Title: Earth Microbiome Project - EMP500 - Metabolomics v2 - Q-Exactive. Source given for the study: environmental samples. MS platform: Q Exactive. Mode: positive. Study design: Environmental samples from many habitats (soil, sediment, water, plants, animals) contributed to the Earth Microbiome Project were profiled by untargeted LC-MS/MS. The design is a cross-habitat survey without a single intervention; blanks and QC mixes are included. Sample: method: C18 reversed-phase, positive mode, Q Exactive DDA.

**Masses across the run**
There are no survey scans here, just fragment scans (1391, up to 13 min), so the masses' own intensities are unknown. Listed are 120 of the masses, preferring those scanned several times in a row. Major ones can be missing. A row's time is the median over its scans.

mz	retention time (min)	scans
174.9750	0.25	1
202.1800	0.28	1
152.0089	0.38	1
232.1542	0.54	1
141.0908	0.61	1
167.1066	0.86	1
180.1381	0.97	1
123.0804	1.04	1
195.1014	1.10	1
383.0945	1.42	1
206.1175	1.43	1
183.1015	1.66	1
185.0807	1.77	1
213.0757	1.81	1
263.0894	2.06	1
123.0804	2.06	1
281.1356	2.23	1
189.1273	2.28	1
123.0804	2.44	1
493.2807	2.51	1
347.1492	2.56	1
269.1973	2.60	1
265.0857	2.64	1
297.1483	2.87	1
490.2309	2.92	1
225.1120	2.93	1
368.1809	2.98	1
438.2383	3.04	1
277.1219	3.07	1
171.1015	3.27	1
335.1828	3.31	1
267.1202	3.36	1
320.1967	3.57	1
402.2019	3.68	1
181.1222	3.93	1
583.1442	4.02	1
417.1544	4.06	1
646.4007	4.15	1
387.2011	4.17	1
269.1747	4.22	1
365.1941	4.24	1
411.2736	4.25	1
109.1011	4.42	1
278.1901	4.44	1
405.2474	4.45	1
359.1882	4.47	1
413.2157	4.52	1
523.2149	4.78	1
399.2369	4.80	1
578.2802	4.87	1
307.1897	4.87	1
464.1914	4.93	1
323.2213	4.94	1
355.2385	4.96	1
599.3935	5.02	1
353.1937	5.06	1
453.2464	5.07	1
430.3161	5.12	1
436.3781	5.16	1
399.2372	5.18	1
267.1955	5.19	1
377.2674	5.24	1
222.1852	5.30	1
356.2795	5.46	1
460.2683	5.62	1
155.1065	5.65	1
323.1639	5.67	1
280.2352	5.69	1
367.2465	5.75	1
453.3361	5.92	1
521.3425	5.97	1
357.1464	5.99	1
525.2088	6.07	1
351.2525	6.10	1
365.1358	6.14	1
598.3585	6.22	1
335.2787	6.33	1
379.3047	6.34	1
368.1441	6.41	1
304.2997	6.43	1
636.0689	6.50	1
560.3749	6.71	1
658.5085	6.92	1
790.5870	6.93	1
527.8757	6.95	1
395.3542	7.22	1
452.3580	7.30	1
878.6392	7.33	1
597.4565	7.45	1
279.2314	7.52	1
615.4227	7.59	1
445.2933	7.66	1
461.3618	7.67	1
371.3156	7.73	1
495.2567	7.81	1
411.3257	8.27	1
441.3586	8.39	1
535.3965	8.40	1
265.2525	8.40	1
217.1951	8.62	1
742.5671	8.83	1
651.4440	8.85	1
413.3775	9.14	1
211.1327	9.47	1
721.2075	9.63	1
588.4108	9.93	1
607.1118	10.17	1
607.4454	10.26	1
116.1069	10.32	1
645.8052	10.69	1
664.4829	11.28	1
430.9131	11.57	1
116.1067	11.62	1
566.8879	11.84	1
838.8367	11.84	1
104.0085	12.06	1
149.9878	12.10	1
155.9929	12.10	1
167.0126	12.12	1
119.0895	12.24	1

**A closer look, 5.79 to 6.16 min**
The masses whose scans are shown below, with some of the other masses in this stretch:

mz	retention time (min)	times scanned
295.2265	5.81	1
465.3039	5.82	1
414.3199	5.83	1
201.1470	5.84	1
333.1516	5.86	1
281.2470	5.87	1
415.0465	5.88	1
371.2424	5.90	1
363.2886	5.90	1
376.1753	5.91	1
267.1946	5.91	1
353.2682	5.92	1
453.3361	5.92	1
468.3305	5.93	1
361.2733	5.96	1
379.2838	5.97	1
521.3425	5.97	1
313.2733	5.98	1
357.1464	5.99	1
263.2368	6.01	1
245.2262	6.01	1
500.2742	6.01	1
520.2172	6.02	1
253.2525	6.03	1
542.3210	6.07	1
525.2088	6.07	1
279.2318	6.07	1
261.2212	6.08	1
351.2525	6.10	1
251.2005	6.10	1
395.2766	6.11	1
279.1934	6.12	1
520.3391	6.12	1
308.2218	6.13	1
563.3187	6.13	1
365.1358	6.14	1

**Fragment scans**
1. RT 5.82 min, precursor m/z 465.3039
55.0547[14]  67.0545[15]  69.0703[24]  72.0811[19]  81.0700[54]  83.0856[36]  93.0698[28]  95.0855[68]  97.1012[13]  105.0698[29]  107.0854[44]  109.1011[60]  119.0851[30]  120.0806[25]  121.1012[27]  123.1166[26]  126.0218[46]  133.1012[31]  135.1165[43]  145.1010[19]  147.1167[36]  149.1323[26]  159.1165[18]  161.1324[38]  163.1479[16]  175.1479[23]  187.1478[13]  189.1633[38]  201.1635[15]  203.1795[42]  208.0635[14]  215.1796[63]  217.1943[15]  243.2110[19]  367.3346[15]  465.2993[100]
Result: Fragments with one fitting formula: 163.1479 C12H19+, 161.1324 C12H17+, 159.1165 C12H15+, 149.1323 C11H17+, 147.1167 C11H15+, 145.1010 C11H13+, 135.1165 C10H15+, 133.1012 C10H13+, 123.1166 C9H15+, 121.1012 C9H13+, 120.0806 C8H10N+, 119.0851 C9H11+, 109.1011 C8H13+, 107.0854 C8H11+, 105.0698 C8H9+, 97.1012 C7H13+, 95.0855 C7H11+, 93.0698 C7H9+, 83.0856 C6H11+, 81.0700 C6H9+, 72.0811 C4H10N+, 69.0703 C5H9+, 67.0545 C5H7+. Possible markers: 120.0806 (phenylalanine immonium).

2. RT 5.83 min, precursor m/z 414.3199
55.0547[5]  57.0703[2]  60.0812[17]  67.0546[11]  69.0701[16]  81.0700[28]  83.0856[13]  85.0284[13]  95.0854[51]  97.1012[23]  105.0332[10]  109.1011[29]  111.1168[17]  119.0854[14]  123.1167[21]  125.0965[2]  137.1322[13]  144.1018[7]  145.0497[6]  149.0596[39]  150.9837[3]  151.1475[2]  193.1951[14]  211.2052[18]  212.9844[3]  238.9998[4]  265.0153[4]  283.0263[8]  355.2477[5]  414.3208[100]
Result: Ion formula C23H44NO5+; adduct and structure open.
Annotated peaks: 55.0547: C4H7+; 60.0812: C3H10N+; 67.0546: C5H7+; 69.0701: C5H9+; 81.0700: C6H9+; 83.0856: C6H11+; 85.0284: C4H5O2+; 95.0854: C7H11+; 97.1012: C7H13+; 105.0332: C7H5O+; 109.1011: C8H13+; 111.1168: C8H15+; 119.0854: C9H11+; 123.1167: C9H15+; 125.0965: C8H13O+; 137.1322: C10H17+; 144.1018: C7H14NO2+; 145.0497: C6H9O4+; 149.0596: C9H9O2+; 193.1951: C14H25+; 211.2052: C14H27O+; 355.2477: C20H35O5+ (C3H9N lost); 414.3208: precursor

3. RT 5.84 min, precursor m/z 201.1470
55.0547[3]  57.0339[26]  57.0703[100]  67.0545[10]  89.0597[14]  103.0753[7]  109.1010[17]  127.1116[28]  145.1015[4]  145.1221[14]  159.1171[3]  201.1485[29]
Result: Fragments with one fitting formula: 145.1221 C8H17O2+, 127.1116 C8H15O+, 109.1010 C8H13+, 103.0753 C5H11O2+, 89.0597 C4H9O2+, 67.0545 C5H7+, 57.0703 C4H9+, 57.0339 C3H5O+.

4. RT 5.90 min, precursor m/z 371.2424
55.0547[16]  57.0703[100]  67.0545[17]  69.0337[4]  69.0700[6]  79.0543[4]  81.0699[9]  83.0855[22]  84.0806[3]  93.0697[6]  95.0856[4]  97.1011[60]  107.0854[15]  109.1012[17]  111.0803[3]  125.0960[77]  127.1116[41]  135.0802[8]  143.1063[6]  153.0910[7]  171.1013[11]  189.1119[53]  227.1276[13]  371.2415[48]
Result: Best ion formula, uncertain: C20H35O6+.
Annotated peaks: 55.0547: C4H7+; 57.0703: C4H9+; 67.0545: C5H7+; 69.0700: C5H9+; 79.0543: C6H7+; 81.0699: C6H9+; 83.0855: C6H11+; 93.0697: C7H9+; 97.1011: C7H13+; 107.0854: C8H11+; 109.1012: C8H13+; 125.0960: C8H13O+; 127.1116: C8H15O+; 135.0802: C9H11O+; 143.1063: C8H15O2+; 153.0910: C9H13O2+; 171.1013: C9H15O3+; 189.1119: C9H17O4+; 227.1276: C12H19O4+; 371.2415: precursor

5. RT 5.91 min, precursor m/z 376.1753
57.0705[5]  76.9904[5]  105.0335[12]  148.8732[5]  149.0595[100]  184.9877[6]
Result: Likely Triethylene glycol dibenzoate, O=C(OCCOCCOCCOC(=O)c1ccccc1)c1ccccc1 (C20H22O6, [M+NH4]+).
Annotated peaks: 57.0705: C4H9+; 105.0335: C7H5O+ benzoyl; 149.0595: C9H9O2+
Structure candidates for C20H22O6 [M+NH4]+, most likely first: Triethylene glycol dibenzoate, O=C(OCCOCCOCCOC(=O)c1ccccc1)c1ccccc1: 80%; something else: 20%

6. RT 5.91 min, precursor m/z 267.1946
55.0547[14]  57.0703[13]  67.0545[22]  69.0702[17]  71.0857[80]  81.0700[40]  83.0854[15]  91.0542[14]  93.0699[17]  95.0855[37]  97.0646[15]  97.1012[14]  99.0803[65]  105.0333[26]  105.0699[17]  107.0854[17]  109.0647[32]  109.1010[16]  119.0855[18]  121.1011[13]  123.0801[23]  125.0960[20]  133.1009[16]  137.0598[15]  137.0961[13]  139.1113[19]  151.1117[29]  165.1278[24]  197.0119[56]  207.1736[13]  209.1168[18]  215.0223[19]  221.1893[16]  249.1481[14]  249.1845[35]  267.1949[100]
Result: A weak lead: FA 16:3;O, C16H26O3, [M+H]+.
Annotated peaks: 55.0547: C4H7+; 57.0703: C4H9+; 67.0545: C5H7+; 69.0702: C5H9+; 71.0857: C5H11+; 81.0700: C6H9+; 83.0854: C6H11+; 91.0542: C7H7+; 93.0699: C7H9+; 95.0855: C7H11+; 97.0646: C6H9O+; 97.1012: C7H13+; 99.0803: C6H11O+; 105.0333: C7H5O+; 105.0699: C8H9+; 107.0854: C8H11+; 109.0647: C7H9O+; 109.1010: C8H13+; 119.0855: C9H11+; 121.1011: C9H13+; 123.0801: C8H11O+; 125.0960: C8H13O+; 133.1009: C10H13+; 137.0598: C8H9O2+; 137.0961: C9H13O+; 139.1113: C9H15O+; 151.1117: C10H15O+; 165.1278: C11H17O+; 207.1736: C14H23O+ (C2H4O2 lost); 209.1168: C12H17O3+ (C4H10 lost); 221.1893: C15H25O+ (CH2O2 lost); 249.1845: C16H25O2+ (H2O lost); 267.1949: precursor

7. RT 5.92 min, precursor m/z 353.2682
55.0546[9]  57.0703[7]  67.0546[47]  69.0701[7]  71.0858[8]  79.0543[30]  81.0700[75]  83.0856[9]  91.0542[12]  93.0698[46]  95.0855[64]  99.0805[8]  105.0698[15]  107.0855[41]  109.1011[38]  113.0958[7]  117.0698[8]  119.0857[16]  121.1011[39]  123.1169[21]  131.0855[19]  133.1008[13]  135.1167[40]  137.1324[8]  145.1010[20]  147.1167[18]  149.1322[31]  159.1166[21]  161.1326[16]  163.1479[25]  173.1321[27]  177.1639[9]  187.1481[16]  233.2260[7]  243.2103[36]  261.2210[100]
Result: A weak lead: MG 18:3, C21H36O4, [M+H]+.
Annotated peaks: 55.0546: C4H7+; 57.0703: C4H9+; 67.0546: C5H7+; 69.0701: C5H9+; 71.0858: C5H11+; 79.0543: C6H7+; 81.0700: C6H9+; 83.0856: C6H11+; 91.0542: C7H7+; 93.0698: C7H9+; 95.0855: C7H11+; 99.0805: C6H11O+; 105.0698: C8H9+; 107.0855: C8H11+; 109.1011: C8H13+; 113.0958: C7H13O+; 117.0698: C9H9+; 119.0857: C9H11+; 121.1011: C9H13+; 123.1169: C9H15+; 131.0855: C10H11+; 133.1008: C10H13+; 135.1167: C10H15+; 137.1324: C10H17+; 145.1010: C11H13+; 147.1167: C11H15+; 149.1322: C11H17+; 159.1166: C12H15+; 161.1326: C12H17+; 163.1479: C12H19+; 173.1321: C13H17+; 177.1639: C13H21+; 187.1481: C14H19+; 233.2260: C17H29+; 243.2103: C18H27+; 261.2210: C18H29O+ (C3H8O3 lost)

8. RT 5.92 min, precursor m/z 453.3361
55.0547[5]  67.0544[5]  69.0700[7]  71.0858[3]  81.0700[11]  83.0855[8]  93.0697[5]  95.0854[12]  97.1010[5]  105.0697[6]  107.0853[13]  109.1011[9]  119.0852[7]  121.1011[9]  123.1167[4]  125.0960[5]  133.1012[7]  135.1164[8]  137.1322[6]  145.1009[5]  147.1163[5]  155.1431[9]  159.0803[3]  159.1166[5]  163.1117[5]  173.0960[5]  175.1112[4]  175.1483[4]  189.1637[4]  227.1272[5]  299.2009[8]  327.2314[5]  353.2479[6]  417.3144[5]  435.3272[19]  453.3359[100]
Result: Ion formula C30H45O3+; adduct and structure open.
Annotated peaks: 55.0547: C4H7+; 67.0544: C5H7+; 69.0700: C5H9+; 71.0858: C5H11+; 81.0700: C6H9+; 83.0855: C6H11+; 93.0697: C7H9+; 95.0854: C7H11+; 97.1010: C7H13+; 105.0697: C8H9+; 107.0853: C8H11+; 109.1011: C8H13+; 119.0852: C9H11+; 121.1011: C9H13+; 123.1167: C9H15+; 125.0960: C8H13O+; 133.1012: C10H13+; 135.1164: C10H15+; 137.1322: C10H17+; 145.1009: C11H13+; 147.1163: C11H15+; 155.1431: C10H19O+; 159.0803: C11H11O+; 159.1166: C12H15+; 163.1117: C11H15O+; 173.0960: C12H13O+; 175.1112: C12H15O+; 175.1483: C13H19+; 189.1637: C14H21+; 299.2009: C20H27O2+; 327.2314: C22H31O2+; 353.2479: C24H33O2+; 417.3144: C30H41O+ (2 H2O lost); 453.3359: precursor

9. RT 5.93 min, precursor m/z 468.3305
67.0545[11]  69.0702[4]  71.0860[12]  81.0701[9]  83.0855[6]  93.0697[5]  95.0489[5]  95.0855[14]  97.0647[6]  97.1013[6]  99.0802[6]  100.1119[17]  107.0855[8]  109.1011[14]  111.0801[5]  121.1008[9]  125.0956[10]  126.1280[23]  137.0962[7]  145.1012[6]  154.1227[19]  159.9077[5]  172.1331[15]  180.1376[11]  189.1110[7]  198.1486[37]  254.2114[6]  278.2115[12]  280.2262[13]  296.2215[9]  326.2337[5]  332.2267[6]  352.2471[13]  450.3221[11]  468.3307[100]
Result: Best ion formula, uncertain: C26H46NO6+.
Annotated peaks: 67.0545: C5H7+; 69.0702: C5H9+; 71.0860: C5H11+; 81.0701: C6H9+; 83.0855: C6H11+; 93.0697: C7H9+; 95.0489: C6H7O+; 95.0855: C7H11+; 97.0647: C6H9O+; 97.1013: C7H13+; 99.0802: C6H11O+; 100.1119: C6H14N+; 107.0855: C8H11+; 109.1011: C8H13+; 111.0801: C7H11O+; 121.1008: C9H13+; 125.0956: C8H13O+; 126.1280: C8H16N+; 137.0962: C9H13O+; 145.1012: C11H13+; 154.1227: C9H16NO+; 172.1331: C9H18NO2+; 180.1376: C11H18NO+; 189.1110: C9H17O4+; 198.1486: C11H20NO2+; 254.2114: C15H28NO2+; 278.2115: C17H28NO2+; 280.2262: C17H30NO2+; 296.2215: C17H30NO3+; 352.2471: C20H34NO4+; 450.3221: C26H44NO5+ (H2O lost); 468.3307: precursor

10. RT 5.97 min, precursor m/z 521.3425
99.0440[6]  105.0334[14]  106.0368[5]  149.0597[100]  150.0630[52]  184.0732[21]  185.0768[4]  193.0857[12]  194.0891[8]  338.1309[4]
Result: Ion C26H51NO7P+, likely [M+H]+ of C26H50NO7P; structure open. Likely class: Glycerophospholipids. The selected precursor is its M+1 isotope peak.

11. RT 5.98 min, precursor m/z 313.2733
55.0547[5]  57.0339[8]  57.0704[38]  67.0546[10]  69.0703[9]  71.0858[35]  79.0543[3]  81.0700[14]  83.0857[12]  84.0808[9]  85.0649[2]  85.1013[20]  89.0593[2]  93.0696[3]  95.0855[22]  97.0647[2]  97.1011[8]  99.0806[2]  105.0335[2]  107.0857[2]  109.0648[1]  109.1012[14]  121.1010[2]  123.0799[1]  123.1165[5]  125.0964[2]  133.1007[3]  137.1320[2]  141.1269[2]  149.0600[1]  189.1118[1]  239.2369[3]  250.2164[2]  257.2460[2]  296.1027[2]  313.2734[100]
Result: Fragments with one fitting formula: 141.1269 C9H17O+, 137.1320 C10H17+, 123.1165 C9H15+, 109.1012 C8H13+, 107.0857 C8H11+, 99.0806 C6H11O+, 97.1011 C7H13+, 95.0855 C7H11+, 93.0696 C7H9+, 89.0593 C4H9O2+, 85.1013 C6H13+, 84.0808 C5H10N+, 83.0857 C6H11+, 81.0700 C6H9+, 79.0543 C6H7+, 71.0858 C5H11+, 69.0703 C5H9+, 67.0546 C5H7+, 57.0339 C3H5O+, 55.0547 C4H7+. Possible markers: 84.0808 (lysine or pipecolate immonium).

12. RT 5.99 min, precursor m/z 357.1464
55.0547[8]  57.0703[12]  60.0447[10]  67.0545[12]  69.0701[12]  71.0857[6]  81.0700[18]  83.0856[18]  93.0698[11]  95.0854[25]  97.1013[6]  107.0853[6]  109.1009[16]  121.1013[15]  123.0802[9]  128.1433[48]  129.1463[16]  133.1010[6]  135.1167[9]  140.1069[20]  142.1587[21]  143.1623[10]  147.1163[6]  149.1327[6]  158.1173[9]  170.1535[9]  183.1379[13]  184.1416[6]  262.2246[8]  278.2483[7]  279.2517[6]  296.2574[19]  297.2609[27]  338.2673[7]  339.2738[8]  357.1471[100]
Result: Fragments with one fitting formula: 170.1535 C10H20NO+, 158.1173 C8H16NO2+, 149.1327 C11H17+, 147.1163 C11H15+, 142.1587 C9H20N+, 140.1069 C8H14NO+, 135.1167 C10H15+, 133.1010 C10H13+, 128.1433 C8H18N+, 123.0802 C8H11O+, 121.1013 C9H13+, 109.1009 C8H13+, 107.0853 C8H11+, 97.1013 C7H13+, 95.0854 C7H11+, 93.0698 C7H9+, 83.0856 C6H11+, 81.0700 C6H9+, 71.0857 C5H11+, 69.0701 C5H9+, 67.0545 C5H7+, 60.0447 C2H6NO+, 57.0703 C4H9+, 55.0547 C4H7+.

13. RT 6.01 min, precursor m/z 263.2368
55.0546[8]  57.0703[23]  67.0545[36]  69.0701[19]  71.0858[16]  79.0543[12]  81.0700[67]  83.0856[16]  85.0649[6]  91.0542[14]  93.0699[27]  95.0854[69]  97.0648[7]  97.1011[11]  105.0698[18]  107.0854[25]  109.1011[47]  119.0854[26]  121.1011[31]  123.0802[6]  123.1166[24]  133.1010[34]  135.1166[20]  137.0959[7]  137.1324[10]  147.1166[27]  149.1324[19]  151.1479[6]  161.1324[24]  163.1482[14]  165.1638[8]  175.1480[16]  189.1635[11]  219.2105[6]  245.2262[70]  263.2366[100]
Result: Ion formula C18H31O+; adduct and structure open. Likely class: Fatty Acyls.
Annotated peaks: 55.0546: C4H7+; 57.0703: C4H9+; 67.0545: C5H7+; 69.0701: C5H9+; 71.0858: C5H11+; 79.0543: C6H7+; 81.0700: C6H9+; 83.0856: C6H11+; 85.0649: C5H9O+; 91.0542: C7H7+; 93.0699: C7H9+; 95.0854: C7H11+; 97.0648: C6H9O+; 97.1011: C7H13+; 105.0698: C8H9+; 107.0854: C8H11+; 109.1011: C8H13+; 119.0854: C9H11+; 121.1011: C9H13+; 123.0802: C8H11O+; 123.1166: C9H15+; 133.1010: C10H13+; 135.1166: C10H15+; 137.0959: C9H13O+; 137.1324: C10H17+; 147.1166: C11H15+; 149.1324: C11H17+; 151.1479: C11H19+; 161.1324: C12H17+; 163.1482: C12H19+; 165.1638: C12H21+ (C6H10O lost); 175.1480: C13H19+ (C5H12O lost); 189.1635: C14H21+ (C4H10O lost); 219.2105: C16H27+ (C2H4O lost); 245.2262: C18H29+ (H2O lost); 263.2366: precursor

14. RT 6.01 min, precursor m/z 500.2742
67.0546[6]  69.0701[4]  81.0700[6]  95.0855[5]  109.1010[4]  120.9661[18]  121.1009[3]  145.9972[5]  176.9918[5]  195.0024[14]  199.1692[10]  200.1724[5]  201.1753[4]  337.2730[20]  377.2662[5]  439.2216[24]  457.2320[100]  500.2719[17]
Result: A weak lead: LPE 18:2, C23H44NO7P, [M+Na]+.
Annotated peaks: 67.0546: C5H7+; 81.0700: C6H9+; 95.0855: C7H11+; 145.9972: C2H6NNaO3P+; 176.9918: C3H7NaO5P+; 195.0024: C3H9NaO6P+; 199.1692: C12H23O2+; 337.2730: C21H37O3+; 377.2662: C21H38NaO4+; 439.2216: C21H37NaO6P+ (C2H7NO lost); 457.2320: C21H39NaO7P+ (C2H5N lost); 500.2719: precursor

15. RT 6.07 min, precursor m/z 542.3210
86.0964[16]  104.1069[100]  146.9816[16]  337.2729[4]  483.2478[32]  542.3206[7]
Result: Ion C26H50NNaO7P+, likely [M+Na]+ of C26H50NO7P; structure open. Likely class: Glycerophospholipids.
Annotated peaks: 86.0964: C5H12N+; 104.1069: C5H14NO+; 146.9816: C2H5NaO4P+; 483.2478: C23H41NaO7P+ (C3H9N lost); 542.3206: precursor

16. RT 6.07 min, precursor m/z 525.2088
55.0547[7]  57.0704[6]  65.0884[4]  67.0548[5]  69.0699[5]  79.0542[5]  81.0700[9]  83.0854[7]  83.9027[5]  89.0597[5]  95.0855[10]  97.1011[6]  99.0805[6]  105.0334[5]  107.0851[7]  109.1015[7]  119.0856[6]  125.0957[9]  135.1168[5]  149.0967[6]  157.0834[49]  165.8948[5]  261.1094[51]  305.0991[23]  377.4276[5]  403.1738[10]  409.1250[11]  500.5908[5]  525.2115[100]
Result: Ion C27H34NaO9+, likely [M+Na]+ of C27H34O9; structure open. Likely class: Benzene and substituted derivatives.
Annotated peaks: 55.0547: C4H7+; 57.0704: C4H9+; 67.0548: C5H7+; 69.0699: C5H9+; 79.0542: C6H7+; 81.0700: C6H9+; 83.0854: C6H11+; 89.0597: C4H9O2+; 95.0855: C7H11+; 97.1011: C7H13+; 99.0805: C6H11O+; 105.0334: C7H5O+; 107.0851: C8H11+; 109.1015: C8H13+; 119.0856: C9H11+; 125.0957: C8H13O+; 135.1168: C10H15+; 149.0967: C10H13O+; 157.0834: C6H14NaO3+; 261.1094: C13H18NaO4+; 305.0991: C14H18NaO6+; 403.1738: C22H27O7+; 409.1250: C21H22NaO7+; 525.2115: precursor

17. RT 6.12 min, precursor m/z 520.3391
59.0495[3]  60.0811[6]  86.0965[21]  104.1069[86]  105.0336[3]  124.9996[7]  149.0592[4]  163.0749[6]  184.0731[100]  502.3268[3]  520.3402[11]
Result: Elutes with scan 15, and together they fit one molecule, C26H50NO7P, as [M+Na]+ there and [M+H]+ here. [M+H]+ of LPC 18:2, C26H50NO7P (rule-based lipid annotation).
Annotated peaks: 60.0811: C3H10N+; 86.0965: C5H12N+; 104.1069: C5H14NO+; 124.9996: C2H6O4P+; 163.0749: C10H11O2+; 184.0731: C5H15NO4P+; 520.3402: precursor

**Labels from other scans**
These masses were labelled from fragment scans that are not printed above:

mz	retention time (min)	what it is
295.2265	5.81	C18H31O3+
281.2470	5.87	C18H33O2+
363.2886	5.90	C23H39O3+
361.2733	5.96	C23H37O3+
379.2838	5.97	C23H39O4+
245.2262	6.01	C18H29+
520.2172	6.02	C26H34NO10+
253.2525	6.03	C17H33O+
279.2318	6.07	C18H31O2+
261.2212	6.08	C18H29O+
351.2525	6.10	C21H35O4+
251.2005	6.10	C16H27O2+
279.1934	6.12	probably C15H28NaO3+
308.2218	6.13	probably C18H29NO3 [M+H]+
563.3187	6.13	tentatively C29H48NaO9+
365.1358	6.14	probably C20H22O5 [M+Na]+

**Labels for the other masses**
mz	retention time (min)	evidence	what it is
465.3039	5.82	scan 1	unknown
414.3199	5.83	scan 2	C23H44NO5+
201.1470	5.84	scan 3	unknown
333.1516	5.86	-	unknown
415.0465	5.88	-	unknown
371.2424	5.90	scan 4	tentatively C20H35O6+
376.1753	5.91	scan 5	likely Triethylene glycol dibenzoate, C20H22O6 [M+NH4]+, usually a lab contaminant
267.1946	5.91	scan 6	tentatively FA 16:3;O, C16H26O3 [M+H]+
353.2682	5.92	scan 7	tentatively MG 18:3, C21H36O4 [M+H]+
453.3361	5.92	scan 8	C30H45O3+
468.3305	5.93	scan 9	tentatively C26H46NO6+
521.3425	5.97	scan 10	perhaps an isotope peak of C26H51NO7P+
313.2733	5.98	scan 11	unknown
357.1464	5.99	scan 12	unknown
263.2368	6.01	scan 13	C18H31O+
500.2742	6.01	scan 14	tentatively LPE 18:2, C23H44NO7P [M+Na]+
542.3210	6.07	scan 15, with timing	probably [M+Na]+ of the molecule that gives 520.3391 (LPC 18:2)
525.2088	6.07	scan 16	probably C27H34O9 [M+Na]+
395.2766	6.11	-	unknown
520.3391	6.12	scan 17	LPC 18:2, C26H50NO7P [M+H]+

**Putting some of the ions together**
- At 6.12 min, 2 masses probably come from one molecule, LPC 18:2 (C26H50NO7P): 520.3391 [M+H]+ and 542.3210 [M+Na]+.